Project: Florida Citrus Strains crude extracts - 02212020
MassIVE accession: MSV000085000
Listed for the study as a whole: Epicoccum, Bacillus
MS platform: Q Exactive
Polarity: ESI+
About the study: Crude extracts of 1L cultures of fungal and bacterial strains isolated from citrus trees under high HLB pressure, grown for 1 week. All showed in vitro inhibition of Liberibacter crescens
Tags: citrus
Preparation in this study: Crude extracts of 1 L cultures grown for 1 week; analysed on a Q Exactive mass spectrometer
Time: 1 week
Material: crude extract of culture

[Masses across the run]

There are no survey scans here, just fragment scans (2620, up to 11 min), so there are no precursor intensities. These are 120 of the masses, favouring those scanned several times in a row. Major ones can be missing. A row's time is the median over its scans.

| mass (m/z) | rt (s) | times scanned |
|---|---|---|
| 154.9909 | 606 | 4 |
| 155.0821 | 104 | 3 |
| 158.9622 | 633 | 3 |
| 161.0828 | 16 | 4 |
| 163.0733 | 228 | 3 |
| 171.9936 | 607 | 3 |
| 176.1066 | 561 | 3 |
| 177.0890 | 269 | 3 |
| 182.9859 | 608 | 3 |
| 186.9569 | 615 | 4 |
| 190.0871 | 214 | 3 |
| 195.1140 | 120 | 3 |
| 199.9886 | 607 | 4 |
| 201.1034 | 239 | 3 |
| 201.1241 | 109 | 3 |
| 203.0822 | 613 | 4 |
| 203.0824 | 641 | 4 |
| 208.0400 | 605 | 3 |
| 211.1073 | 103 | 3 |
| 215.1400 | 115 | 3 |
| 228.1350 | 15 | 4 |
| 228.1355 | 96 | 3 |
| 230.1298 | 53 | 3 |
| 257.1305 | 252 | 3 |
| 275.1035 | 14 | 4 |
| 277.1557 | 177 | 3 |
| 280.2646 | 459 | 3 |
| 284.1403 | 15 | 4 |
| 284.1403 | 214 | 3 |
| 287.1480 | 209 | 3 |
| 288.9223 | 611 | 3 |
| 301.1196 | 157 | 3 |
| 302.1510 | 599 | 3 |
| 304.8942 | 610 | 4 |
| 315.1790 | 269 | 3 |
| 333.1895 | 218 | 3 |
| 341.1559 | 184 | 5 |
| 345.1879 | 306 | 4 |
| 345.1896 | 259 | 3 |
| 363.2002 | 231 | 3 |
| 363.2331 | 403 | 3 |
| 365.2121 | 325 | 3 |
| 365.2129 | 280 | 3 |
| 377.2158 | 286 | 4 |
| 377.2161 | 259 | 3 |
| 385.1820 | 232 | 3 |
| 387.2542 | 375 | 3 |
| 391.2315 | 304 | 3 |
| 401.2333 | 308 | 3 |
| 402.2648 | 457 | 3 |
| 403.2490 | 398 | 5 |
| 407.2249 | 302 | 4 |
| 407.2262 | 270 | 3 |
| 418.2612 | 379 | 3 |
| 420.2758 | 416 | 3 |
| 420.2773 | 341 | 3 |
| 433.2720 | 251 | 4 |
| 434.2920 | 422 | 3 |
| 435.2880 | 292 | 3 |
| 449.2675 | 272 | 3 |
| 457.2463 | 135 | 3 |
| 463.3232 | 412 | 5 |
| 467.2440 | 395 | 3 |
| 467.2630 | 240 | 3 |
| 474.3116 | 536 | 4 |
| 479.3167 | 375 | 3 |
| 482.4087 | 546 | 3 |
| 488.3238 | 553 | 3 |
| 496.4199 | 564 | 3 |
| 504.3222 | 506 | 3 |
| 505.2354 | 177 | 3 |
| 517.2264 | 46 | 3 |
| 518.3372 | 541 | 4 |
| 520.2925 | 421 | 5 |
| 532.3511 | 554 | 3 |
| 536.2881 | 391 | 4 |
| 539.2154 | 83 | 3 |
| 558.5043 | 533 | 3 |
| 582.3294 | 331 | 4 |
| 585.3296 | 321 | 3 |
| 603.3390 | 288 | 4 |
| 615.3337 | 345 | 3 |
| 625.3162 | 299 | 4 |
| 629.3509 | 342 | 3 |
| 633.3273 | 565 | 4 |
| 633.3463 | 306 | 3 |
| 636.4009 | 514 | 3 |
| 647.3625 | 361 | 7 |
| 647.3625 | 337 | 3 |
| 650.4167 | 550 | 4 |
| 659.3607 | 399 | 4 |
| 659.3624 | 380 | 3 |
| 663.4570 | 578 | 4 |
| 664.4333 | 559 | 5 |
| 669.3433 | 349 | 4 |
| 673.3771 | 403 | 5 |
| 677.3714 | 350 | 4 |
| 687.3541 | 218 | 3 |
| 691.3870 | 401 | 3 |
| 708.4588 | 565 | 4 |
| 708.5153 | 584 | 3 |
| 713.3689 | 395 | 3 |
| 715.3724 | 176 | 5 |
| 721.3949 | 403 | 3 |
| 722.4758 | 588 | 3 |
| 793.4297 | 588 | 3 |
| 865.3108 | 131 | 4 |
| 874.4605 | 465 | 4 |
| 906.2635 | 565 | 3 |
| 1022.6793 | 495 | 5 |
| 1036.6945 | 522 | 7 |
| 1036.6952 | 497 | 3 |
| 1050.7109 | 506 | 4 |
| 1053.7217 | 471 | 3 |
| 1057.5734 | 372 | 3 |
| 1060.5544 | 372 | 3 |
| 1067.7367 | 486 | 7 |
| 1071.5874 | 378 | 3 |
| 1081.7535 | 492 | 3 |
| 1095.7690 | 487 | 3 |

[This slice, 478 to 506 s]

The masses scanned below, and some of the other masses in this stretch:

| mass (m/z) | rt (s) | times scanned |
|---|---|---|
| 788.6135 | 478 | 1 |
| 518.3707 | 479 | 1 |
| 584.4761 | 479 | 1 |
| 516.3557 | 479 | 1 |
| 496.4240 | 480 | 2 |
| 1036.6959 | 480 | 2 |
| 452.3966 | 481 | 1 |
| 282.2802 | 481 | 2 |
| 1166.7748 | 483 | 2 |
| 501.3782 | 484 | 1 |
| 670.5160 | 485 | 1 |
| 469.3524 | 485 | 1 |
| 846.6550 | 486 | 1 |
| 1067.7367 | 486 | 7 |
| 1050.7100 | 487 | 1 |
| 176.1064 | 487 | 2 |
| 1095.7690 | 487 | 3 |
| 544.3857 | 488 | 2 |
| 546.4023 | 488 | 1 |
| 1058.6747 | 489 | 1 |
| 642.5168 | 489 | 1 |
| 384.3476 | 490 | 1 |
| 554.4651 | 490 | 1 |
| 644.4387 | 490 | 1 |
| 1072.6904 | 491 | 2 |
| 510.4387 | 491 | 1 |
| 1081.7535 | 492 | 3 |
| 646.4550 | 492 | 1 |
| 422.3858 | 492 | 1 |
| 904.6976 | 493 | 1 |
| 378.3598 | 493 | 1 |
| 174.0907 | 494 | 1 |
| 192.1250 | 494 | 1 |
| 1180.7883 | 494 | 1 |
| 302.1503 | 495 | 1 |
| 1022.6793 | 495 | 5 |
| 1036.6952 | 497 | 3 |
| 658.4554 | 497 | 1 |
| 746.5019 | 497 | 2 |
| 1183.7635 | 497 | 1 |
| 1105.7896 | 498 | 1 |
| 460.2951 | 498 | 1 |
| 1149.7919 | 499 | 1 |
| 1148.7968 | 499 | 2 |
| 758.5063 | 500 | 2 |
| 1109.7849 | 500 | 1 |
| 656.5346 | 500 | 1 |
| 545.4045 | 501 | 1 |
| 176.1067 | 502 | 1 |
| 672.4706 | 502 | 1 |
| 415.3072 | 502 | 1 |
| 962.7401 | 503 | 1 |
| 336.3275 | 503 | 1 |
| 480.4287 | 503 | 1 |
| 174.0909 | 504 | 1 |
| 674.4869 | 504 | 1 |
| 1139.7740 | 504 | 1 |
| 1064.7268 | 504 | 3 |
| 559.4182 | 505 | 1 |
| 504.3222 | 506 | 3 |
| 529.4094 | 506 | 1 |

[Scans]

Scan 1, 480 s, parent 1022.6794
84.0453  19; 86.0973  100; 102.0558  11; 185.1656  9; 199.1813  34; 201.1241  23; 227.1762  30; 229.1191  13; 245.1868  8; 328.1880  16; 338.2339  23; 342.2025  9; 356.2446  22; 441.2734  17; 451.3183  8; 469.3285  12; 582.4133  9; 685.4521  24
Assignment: Ion C52H92N7O13+, likely [M+H]+ of C52H91N7O13; structure open. Class: Peptidomimetics.
Peak assignments: 84.0453 = C4H6NO+; 86.0973 = C5H12N+; 102.0558 = C4H8NO2+; 185.1656 = C10H21N2O+; 199.1813 = C11H23N2O+; 201.1241 = C9H17N2O3+; 227.1762 = C12H23N2O2+; 229.1191 = C10H17N2O4+; 245.1868 = C12H25N2O3+; 328.1880 = C15H26N3O5+; 338.2339 = C19H32NO4+; 356.2446 = C19H34NO5+; 469.3285 = C25H45N2O6+

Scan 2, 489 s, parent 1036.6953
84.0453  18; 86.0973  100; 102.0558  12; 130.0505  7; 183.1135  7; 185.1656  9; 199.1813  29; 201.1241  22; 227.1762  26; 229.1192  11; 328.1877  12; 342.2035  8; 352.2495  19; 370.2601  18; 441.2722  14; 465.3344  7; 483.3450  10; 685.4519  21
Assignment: Ion C53H94N7O13+, likely [M+H]+ of C53H93N7O13; structure open. Class: Peptidomimetics.
Peak assignments: 84.0453 = C4H6NO+; 86.0973 = C5H12N+; 102.0558 = C4H8NO2+; 130.0505 = C5H8NO3+; 183.1135 = C9H15N2O2+; 185.1656 = C10H21N2O+; 199.1813 = C11H23N2O+; 201.1241 = C9H17N2O3+; 227.1762 = C12H23N2O2+; 229.1192 = C10H17N2O4+; 328.1877 = C15H26N3O5+; 342.2035 = C16H28N3O5+; 352.2495 = C20H34NO4+; 370.2601 = C20H36NO5+

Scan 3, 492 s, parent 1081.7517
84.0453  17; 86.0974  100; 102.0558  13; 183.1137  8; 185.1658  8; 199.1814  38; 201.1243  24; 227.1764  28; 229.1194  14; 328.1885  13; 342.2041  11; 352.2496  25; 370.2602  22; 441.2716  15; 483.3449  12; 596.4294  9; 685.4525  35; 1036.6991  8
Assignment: Ion C55H101N8O13+, likely [M+NH4]+ of C55H97N7O13; structure open. Class: Peptidomimetics.
Peak assignments: 84.0453 = C4H6NO+; 86.0974 = C5H12N+; 102.0558 = C4H8NO2+; 183.1137 = C9H15N2O2+; 185.1658 = C10H21N2O+; 199.1814 = C11H23N2O+; 201.1243 = C9H17N2O3+; 227.1764 = C12H23N2O2+; 229.1194 = C10H17N2O4+; 352.2496 = C20H34NO4+; 370.2602 = C20H36NO5+; 1036.6991 = C53H94N7O13+ loss of C2H7N

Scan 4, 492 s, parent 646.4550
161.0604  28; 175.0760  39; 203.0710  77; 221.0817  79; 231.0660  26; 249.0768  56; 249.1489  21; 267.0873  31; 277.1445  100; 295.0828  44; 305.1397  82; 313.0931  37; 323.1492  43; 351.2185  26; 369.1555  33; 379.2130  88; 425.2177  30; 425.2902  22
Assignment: Formula candidates: C34H64NO10+, score 0.52. Under C34H64NO10+: fragments: 425.2902 C24H41O6+, 351.2185 C20H31O5+, 323.1492 C17H23O6+, 313.0931 C14H17O8+, 305.1397 C17H21O5+, 295.0828 C14H15O7+, 277.1445 C16H21O4+, 267.0873 C13H15O6+, 249.1489 C15H21O3+, 249.0768 C13H13O5+, 231.0660 C13H11O4+, 221.0817 C12H13O4+, 203.0710 C12H11O3+, 175.0760 C11H11O2+, 161.0604 C10H9O2+. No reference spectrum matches.

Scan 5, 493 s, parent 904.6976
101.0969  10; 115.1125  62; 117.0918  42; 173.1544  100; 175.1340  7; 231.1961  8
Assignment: Ion formula probably C46H98NO15+.
Peak assignments: 101.0969 = C6H13O+; 115.1125 = C7H15O+; 117.0918 = C6H13O2+; 173.1544 = C10H21O2+; 175.1340 = C9H19O3+; 231.1961 = C13H27O3+
Chance of each structure for C46H94O15 [M+NH4]+: CCCCOCC(C)OCC(C)OCC(C)OCC(C)OCC(C)OCC(C)OCC(C)OCC(C)OCC(C)OCC(C)OCC(C)OCC(C)OCC(C)OCC(C)O 0.43; CCCCOC(C)COC(C)COC(C)COC(C)COC(C)COC(C)COC(C)COC(C)COC(C)COC(C)COC(C)COC(C)COC(C)COC(C)CO 0.09; something else 0.48

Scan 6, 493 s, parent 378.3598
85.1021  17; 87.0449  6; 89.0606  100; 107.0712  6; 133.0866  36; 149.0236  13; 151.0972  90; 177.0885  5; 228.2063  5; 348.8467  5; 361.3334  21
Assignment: Ion C21H48NO4+, likely [M+NH4]+ of C21H44O4; structure open.
Peak assignments: 85.1021 = C6H13+; 87.0449 = C4H7O2+; 107.0712 = C4H11O3+; 151.0972 = C6H15O4+; 361.3334 = C21H45O4+ loss of NH3
Chance of each structure for C21H44O4 [M+NH4]+: 2-[2-(2-pentadecoxyethoxy)ethoxy]ethanol, CCCCCCCCCCCCCCCOCCOCCOCCO 0.51; something else 0.49

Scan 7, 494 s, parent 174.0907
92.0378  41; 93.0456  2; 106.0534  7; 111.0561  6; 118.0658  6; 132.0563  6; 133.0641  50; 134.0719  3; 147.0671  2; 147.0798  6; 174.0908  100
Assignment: Precursor loses HCN to 147.0798. By mass alone: 134.0719 C7H8N3+, 132.0563 C7H6N3+, 118.0658 C8H8N+. No formula scored well. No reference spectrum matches.

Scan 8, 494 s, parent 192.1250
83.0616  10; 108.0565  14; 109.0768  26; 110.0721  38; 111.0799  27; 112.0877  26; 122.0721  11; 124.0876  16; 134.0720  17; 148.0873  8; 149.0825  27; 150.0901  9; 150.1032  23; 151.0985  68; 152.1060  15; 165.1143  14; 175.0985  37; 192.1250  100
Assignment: Composition C9H14N5+; not identified further.
Peak assignments: 83.0616 = C4H7N2+; 108.0565 = C5H6N3+ loss of C4H8N2; 109.0768 = C6H9N2+ loss of C3H5N3; 110.0721 = C5H8N3+ loss of C4H6N2; 112.0877 = C5H10N3+ loss of C4H4N2; 122.0721 = C6H8N3+ loss of C3H6N2; 124.0876 = C6H10N3+ loss of C3H4N2; 134.0720 = C7H8N3+ loss of C2H6N2; 148.0873 = C8H10N3+ loss of CH4N2; 149.0825 = C7H9N4+ loss of C2H5N; 150.0901 = C7H10N4+•; 150.1032 = C8H12N3+ loss of CH2N2; 151.0985 = C7H11N4+ loss of C2H3N; 152.1060 = C7H12N4+•; 165.1143 = C8H13N4+ loss of HCN; 175.0985 = C9H11N4+ loss of NH3; 192.1250 = C9H14N5+ precursor

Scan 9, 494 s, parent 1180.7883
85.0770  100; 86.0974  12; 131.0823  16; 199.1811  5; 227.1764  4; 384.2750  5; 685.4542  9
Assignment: Ion formula probably C57H106N13O11S+.
Peak assignments: 85.0770 = C4H9N2+; 86.0974 = C5H12N+; 131.0823 = C5H11N2O2+; 199.1811 = C11H23N2O+; 227.1764 = C12H23N2O2+

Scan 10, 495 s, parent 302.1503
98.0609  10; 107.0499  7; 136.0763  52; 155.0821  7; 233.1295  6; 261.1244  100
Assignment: Ion formula probably C16H20N3O3+.
Peak assignments: 98.0609 = C5H8NO+; 107.0499 = C7H7O+; 136.0763 = C8H10NO+; 155.0821 = C7H11N2O2+; 233.1295 = C13H17N2O2+ loss of C3H3NO; 261.1244 = C14H17N2O3+ loss of C2H3N

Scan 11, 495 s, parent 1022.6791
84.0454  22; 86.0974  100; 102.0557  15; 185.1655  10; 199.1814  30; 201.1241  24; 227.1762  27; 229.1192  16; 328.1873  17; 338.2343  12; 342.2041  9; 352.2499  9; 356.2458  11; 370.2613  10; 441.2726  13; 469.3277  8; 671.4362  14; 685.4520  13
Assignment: Ion C52H92N7O13+, likely [M+H]+ of C52H91N7O13; structure open. Class: Peptidomimetics.
Peak assignments: 84.0454 = C4H6NO+; 86.0974 = C5H12N+; 102.0557 = C4H8NO2+; 185.1655 = C10H21N2O+; 199.1814 = C11H23N2O+; 201.1241 = C9H17N2O3+; 227.1762 = C12H23N2O2+; 229.1192 = C10H17N2O4+; 328.1873 = C15H26N3O5+

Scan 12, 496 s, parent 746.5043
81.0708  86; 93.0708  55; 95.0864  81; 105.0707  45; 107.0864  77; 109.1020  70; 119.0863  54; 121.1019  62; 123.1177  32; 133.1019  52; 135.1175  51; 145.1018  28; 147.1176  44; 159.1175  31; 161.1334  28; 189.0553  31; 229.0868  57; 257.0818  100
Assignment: By mass alone: 161.1334 C12H17+, 159.1175 C12H15+, 147.1176 C11H15+, 145.1018 C11H13+, 135.1175 C10H15+, 133.1019 C10H13+, 123.1177 C9H15+, 121.1019 C9H13+, 119.0863 C9H11+, 109.1020 C8H13+, 107.0864 C8H11+, 105.0707 C8H9+, 95.0864 C7H11+, 93.0708 C7H9+, 81.0708 C6H9+. Formula candidates: C46H68NO7+, score 0.11. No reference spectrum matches.

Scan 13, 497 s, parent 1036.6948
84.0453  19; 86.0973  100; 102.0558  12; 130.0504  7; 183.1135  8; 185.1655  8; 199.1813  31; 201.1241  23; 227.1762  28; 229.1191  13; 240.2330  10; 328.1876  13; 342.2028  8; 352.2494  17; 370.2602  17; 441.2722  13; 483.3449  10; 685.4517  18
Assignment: Ion C53H94N7O13+, likely [M+H]+ of C53H93N7O13; structure open. Class: Peptidomimetics.
Peak assignments: 84.0453 = C4H6NO+; 86.0973 = C5H12N+; 102.0558 = C4H8NO2+; 130.0504 = C5H8NO3+; 183.1135 = C9H15N2O2+; 185.1655 = C10H21N2O+; 199.1813 = C11H23N2O+; 201.1241 = C9H17N2O3+; 227.1762 = C12H23N2O2+; 229.1191 = C10H17N2O4+; 240.2330 = C15H30NO+; 328.1876 = C15H26N3O5+; 352.2494 = C20H34NO4+; 370.2602 = C20H36NO5+

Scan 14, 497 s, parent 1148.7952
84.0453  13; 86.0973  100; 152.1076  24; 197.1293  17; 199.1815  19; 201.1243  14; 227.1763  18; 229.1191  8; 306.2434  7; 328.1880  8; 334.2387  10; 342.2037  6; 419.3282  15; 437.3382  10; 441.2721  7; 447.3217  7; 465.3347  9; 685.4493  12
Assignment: By mass alone: 152.1076 C9H14NO+, 86.0973 C5H12N+, 84.0453 C4H6NO+. Commonly read as 86.0973 (leucine or isoleucine immonium), though other structures fit. No formula scored well. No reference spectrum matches.

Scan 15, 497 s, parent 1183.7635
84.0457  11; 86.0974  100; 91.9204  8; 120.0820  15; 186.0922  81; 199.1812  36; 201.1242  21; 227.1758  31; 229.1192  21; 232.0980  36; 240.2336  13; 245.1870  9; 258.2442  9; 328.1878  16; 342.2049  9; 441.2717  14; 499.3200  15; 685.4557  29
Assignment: By mass alone: 120.0820 C8H10N+, 86.0974 C5H12N+. Commonly read as 120.0820 (phenylalanine immonium), 86.0974 (leucine or isoleucine immonium), though other structures fit. No formula scored well. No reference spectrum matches. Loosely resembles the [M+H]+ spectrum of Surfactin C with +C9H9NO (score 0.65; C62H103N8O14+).

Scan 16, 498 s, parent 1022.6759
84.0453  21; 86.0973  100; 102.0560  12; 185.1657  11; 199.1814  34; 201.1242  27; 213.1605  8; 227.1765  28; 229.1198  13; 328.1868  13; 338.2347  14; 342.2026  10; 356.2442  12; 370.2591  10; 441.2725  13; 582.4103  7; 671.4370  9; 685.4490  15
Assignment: Ion C52H92N7O13+, likely [M+H]+ of C52H91N7O13; structure open. Class: Peptidomimetics.
Peak assignments: 84.0453 = C4H6NO+; 86.0973 = C5H12N+; 102.0560 = C4H8NO2+; 185.1657 = C10H21N2O+; 199.1814 = C11H23N2O+; 201.1242 = C9H17N2O3+; 213.1605 = C11H21N2O2+; 227.1765 = C12H23N2O2+; 356.2442 = C19H34NO5+; 582.4103 = C26H56N5O9+; 685.4490 = C32H65N2O13+

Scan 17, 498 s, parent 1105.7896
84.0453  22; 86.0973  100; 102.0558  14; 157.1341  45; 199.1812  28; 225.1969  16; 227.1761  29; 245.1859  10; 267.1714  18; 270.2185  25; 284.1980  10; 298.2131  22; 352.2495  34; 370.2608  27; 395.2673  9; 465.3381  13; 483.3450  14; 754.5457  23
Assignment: By mass alone: 157.1341 C8H17N2O+, 102.0558 C4H8NO2+, 86.0973 C5H12N+, 84.0453 C4H6NO+. Commonly read as 86.0973 (leucine or isoleucine immonium), 84.0453 (glutamate or glutamine fragment), though other structures fit. No formula scored well. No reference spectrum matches.

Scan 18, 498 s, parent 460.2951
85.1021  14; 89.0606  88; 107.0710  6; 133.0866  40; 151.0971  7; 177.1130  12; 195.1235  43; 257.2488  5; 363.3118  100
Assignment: Likely CCCCCCCCCCCCOCCOCCOCCOCCOS(=O)(=O)O or a close isomer (C20H42O8S, [M+NH4]+). Class: Organic sulfuric acids and derivatives.
Peak assignments: 85.1021 = C6H13+; 89.0606 = C4H9O2+; 107.0710 = C4H11O3+; 133.0866 = C6H13O3+; 151.0971 = C6H15O4+; 177.1130 = C8H17O4+; 195.1235 = C8H19O5+; 257.2488 = C16H33O2+; 363.3118 = C20H43O5+ loss of H3NO3S

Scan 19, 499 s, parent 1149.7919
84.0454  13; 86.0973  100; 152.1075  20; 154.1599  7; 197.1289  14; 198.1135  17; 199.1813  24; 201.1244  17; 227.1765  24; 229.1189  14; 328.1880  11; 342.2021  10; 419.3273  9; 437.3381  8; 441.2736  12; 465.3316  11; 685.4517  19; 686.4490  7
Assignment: By mass alone: 154.1599 C10H20N+, 152.1075 C9H14NO+, 86.0973 C5H12N+, 84.0454 C4H6NO+. Commonly read as 86.0973 (leucine or isoleucine immonium), though other structures fit. No formula scored well. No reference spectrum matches.

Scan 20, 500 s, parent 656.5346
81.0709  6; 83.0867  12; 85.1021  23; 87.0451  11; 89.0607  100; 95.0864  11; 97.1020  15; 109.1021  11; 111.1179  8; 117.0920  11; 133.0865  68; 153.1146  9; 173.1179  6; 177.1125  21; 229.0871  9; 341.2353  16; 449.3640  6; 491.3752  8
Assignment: [M+NH4]+ of C34H70O10; a weak lead is CCCCCCCCCCCCCCCCOCCOCCOCCOCCOCCOCCOCCOCCOCCO or something close to it. Class: Organooxygen compounds.
Peak assignments: 81.0709 = C6H9+; 83.0867 = C6H11+; 85.1021 = C6H13+; 87.0451 = C4H7O2+; 95.0864 = C7H11+; 97.1020 = C7H13+; 109.1021 = C8H13+; 111.1179 = C8H15+; 117.0920 = C6H13O2+; 173.1179 = C9H17O3+; 341.2353 = C19H33O5+

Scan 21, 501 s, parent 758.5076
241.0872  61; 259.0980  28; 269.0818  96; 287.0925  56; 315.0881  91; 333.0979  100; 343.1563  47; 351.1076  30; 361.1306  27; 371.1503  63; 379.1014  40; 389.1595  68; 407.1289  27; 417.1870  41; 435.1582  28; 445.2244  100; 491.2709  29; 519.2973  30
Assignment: No formula scored well. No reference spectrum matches.

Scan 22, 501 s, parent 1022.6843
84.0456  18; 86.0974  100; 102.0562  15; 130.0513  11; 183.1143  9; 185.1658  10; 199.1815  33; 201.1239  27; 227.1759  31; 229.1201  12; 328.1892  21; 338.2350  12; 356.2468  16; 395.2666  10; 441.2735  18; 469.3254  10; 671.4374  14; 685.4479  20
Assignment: Ion C52H92N7O13+, likely [M+H]+ of C52H91N7O13; structure open. Class: Peptidomimetics.
Peak assignments: 84.0456 = C4H6NO+; 86.0974 = C5H12N+; 102.0562 = C4H8NO2+; 130.0513 = C5H8NO3+; 183.1143 = C9H15N2O2+; 185.1658 = C10H21N2O+; 199.1815 = C11H23N2O+; 201.1239 = C9H17N2O3+; 227.1759 = C12H23N2O2+; 356.2468 = C20H30N5O+; 441.2735 = C21H37N4O6+; 685.4479 = C39H61N2O8+

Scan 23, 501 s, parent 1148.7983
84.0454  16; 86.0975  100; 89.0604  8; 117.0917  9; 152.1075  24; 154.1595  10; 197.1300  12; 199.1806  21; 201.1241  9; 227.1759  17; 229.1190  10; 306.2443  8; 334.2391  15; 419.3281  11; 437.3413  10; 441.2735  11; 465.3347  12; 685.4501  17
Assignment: By mass alone: 154.1595 C10H20N+, 152.1075 C9H14NO+, 117.0917 C6H13O2+, 89.0604 C4H9O2+, 86.0975 C5H12N+, 84.0454 C4H6NO+. Commonly read as 86.0975 (leucine or isoleucine immonium), 84.0454 (glutamate or glutamine fragment), though other structures fit. No formula scored well. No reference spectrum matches.

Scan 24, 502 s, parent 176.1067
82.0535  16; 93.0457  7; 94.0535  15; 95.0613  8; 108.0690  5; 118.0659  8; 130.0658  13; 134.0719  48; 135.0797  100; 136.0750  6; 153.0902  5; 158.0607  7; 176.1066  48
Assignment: Precursor loses C2H6O to 130.0658. By mass alone: 134.0719 C7H8N3+, 130.0658 C9H8N+, 118.0659 C8H8N+. No formula scored well. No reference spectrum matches.

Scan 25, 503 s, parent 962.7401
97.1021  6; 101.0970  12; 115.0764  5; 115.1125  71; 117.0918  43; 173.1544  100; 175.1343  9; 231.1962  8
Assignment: Ion formula probably C49H104NO16+.
Peak assignments: 97.1021 = C7H13+; 101.0970 = C6H13O+; 115.0764 = C6H11O2+; 115.1125 = C7H15O+; 117.0918 = C6H13O2+; 173.1544 = C10H21O2+; 175.1343 = C9H19O3+; 231.1962 = C13H27O3+
Chance of each structure for C49H100O16 [M+NH4]+: CCCCOCC(C)OCC(C)OCC(C)OCC(C)OCC(C)OCC(C)OCC(C)OCC(C)OCC(C)OCC(C)OCC(C)OCC(C)OCC(C)OCC(C)OCC(C)O (in silico) 0.13; something else 0.87

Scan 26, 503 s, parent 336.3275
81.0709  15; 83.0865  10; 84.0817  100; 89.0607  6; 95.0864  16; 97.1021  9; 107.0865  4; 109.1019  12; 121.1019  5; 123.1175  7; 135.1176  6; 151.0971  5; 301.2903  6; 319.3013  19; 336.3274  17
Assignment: Ion C22H42NO+, likely [M+H]+ of C22H41NO; structure open.
Peak assignments: 81.0709 = C6H9+; 83.0865 = C6H11+; 84.0817 = C5H10N+; 95.0864 = C7H11+; 97.1021 = C7H13+; 107.0865 = C8H11+; 109.1019 = C8H13+; 121.1019 = C9H13+; 123.1175 = C9H15+; 135.1176 = C10H15+; 301.2903 = C22H37+ loss of H2O + NH3; 319.3013 = C22H39O+ loss of NH3; 336.3274 = C22H42NO+ precursor

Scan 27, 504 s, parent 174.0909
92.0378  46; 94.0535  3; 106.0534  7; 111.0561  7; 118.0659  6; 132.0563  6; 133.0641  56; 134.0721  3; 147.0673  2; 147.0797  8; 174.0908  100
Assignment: Precursor loses HCN to 147.0797. By mass alone: 134.0721 C7H8N3+, 132.0563 C7H6N3+, 118.0659 C8H8N+. No formula scored well. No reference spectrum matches.

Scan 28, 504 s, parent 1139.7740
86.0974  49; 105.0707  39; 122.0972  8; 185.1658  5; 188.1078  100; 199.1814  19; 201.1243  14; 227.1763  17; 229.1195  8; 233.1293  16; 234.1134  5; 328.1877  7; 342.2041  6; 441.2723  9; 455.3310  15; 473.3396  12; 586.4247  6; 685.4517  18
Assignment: By mass alone: 122.0972 C8H12N+, 105.0707 C8H9+, 86.0974 C5H12N+. Commonly read as 86.0974 (leucine or isoleucine immonium), though other structures fit. No formula scored well. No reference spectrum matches.

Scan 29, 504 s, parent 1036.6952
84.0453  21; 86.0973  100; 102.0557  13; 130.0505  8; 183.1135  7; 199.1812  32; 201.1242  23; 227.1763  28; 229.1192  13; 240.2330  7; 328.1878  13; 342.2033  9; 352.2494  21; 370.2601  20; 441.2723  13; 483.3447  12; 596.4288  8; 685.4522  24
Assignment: Ion C53H94N7O13+, likely [M+H]+ of C53H93N7O13; structure open. Class: Peptidomimetics.
Peak assignments: 84.0453 = C4H6NO+; 86.0973 = C5H12N+; 102.0557 = C4H8NO2+; 130.0505 = C5H8NO3+; 183.1135 = C9H15N2O2+; 199.1812 = C11H23N2O+; 201.1242 = C9H17N2O3+; 227.1763 = C12H23N2O2+; 229.1192 = C10H17N2O4+; 240.2330 = C15H30NO+; 328.1878 = C15H26N3O5+; 342.2033 = C16H28N3O5+; 352.2494 = C20H34NO4+; 370.2601 = C20H36NO5+

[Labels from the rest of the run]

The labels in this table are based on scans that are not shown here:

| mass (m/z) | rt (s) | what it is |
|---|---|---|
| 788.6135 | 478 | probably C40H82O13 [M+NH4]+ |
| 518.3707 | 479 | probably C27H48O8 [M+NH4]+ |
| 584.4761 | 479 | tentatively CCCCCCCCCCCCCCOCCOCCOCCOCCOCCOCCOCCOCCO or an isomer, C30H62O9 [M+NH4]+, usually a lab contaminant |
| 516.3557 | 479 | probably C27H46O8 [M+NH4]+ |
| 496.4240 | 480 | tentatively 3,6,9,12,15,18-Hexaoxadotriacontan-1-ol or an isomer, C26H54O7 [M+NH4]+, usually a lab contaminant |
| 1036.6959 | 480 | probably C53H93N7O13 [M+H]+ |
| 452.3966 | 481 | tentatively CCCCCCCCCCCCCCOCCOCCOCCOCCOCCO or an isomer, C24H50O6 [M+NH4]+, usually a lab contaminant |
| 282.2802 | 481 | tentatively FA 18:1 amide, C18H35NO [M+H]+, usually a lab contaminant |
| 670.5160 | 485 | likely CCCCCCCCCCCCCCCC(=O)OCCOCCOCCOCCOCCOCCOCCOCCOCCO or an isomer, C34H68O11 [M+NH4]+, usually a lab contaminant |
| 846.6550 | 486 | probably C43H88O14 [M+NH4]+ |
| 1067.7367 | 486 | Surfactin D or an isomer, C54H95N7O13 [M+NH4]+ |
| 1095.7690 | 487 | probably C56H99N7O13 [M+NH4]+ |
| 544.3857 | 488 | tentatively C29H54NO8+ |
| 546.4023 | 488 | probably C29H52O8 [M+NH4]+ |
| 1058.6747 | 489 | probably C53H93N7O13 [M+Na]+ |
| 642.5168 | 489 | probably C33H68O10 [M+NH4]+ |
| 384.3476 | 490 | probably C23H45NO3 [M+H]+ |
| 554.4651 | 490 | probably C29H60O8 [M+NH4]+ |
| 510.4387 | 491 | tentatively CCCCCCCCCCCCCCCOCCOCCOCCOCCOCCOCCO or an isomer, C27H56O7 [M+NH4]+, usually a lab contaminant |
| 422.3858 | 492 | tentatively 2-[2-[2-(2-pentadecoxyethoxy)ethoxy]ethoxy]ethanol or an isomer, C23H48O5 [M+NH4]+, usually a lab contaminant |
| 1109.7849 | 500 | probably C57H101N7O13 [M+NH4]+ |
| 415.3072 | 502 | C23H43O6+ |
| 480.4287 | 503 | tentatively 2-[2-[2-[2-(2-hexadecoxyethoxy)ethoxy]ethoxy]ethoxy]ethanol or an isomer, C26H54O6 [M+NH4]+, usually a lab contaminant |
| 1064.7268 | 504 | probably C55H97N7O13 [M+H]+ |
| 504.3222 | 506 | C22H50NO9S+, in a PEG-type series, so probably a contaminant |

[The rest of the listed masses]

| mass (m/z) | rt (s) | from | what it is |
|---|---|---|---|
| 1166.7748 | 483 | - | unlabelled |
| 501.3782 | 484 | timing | probably [M+Na]+ of the molecule that gives 496.4240 (tentatively 3,6,9,12,15,18-Hexaoxadotriacontan-1-ol or an isomer), usually a lab contaminant |
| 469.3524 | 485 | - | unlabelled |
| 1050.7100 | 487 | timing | probably [M+H]+ of the molecule that gives 1067.7367 (Surfactin D or an isomer) |
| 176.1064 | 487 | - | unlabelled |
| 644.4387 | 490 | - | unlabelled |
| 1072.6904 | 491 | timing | probably [M+Na]+ of the molecule that gives 1067.7367 (Surfactin D or an isomer) |
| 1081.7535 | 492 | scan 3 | probably C55H97N7O13 [M+NH4]+ |
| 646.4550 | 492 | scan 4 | unlabelled |
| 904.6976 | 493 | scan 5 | tentatively C46H98NO15+ |
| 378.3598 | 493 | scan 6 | probably C21H44O4 [M+NH4]+ |
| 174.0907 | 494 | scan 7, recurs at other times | unlabelled (perhaps background, or a peak's tail) |
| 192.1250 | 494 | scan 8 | C9H14N5+ |
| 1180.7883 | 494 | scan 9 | tentatively C57H106N13O11S+ |
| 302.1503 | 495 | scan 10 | tentatively C16H20N3O3+ |
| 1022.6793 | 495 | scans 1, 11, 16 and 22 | probably C52H91N7O13 [M+H]+ |
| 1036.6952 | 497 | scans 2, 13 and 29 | probably C53H93N7O13 [M+H]+ |
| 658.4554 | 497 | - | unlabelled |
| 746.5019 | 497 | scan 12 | unlabelled |
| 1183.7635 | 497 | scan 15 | unlabelled |
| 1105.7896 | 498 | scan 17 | unlabelled |
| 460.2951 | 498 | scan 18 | likely CCCCCCCCCCCCOCCOCCOCCOCCOS(=O)(=O)O or an isomer, C20H42O8S [M+NH4]+, usually a lab contaminant |
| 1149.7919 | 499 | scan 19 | unlabelled |
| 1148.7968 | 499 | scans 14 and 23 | unlabelled |
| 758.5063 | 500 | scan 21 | unlabelled |
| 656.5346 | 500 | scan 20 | tentatively CCCCCCCCCCCCCCCCOCCOCCOCCOCCOCCOCCOCCOCCOCCO or an isomer, C34H70O10 [M+NH4]+, usually a lab contaminant |
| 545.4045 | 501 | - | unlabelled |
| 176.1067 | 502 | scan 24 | unlabelled |
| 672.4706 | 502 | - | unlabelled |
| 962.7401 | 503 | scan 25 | tentatively C49H104NO16+ |
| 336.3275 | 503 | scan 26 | probably C22H41NO [M+H]+ |
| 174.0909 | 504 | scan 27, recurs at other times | unlabelled (perhaps background, or a peak's tail) |
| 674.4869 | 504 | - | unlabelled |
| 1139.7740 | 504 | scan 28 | unlabelled |
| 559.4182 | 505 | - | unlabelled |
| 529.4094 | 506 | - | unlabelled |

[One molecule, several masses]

- At 480 s, 2 masses probably come from one molecule, tentatively 3,6,9,12,15,18-Hexaoxadotriacontan-1-ol or an isomer (C26H54O7), usually a lab contaminant: 496.4240 [M+NH4]+ and 501.3782 [M+Na]+.
- At 486 s, 3 masses probably come from one molecule, Surfactin D or an isomer (C54H95N7O13): 1067.7367 [M+NH4]+, 1050.7100 [M+H]+ and 1072.6904 [M+Na]+.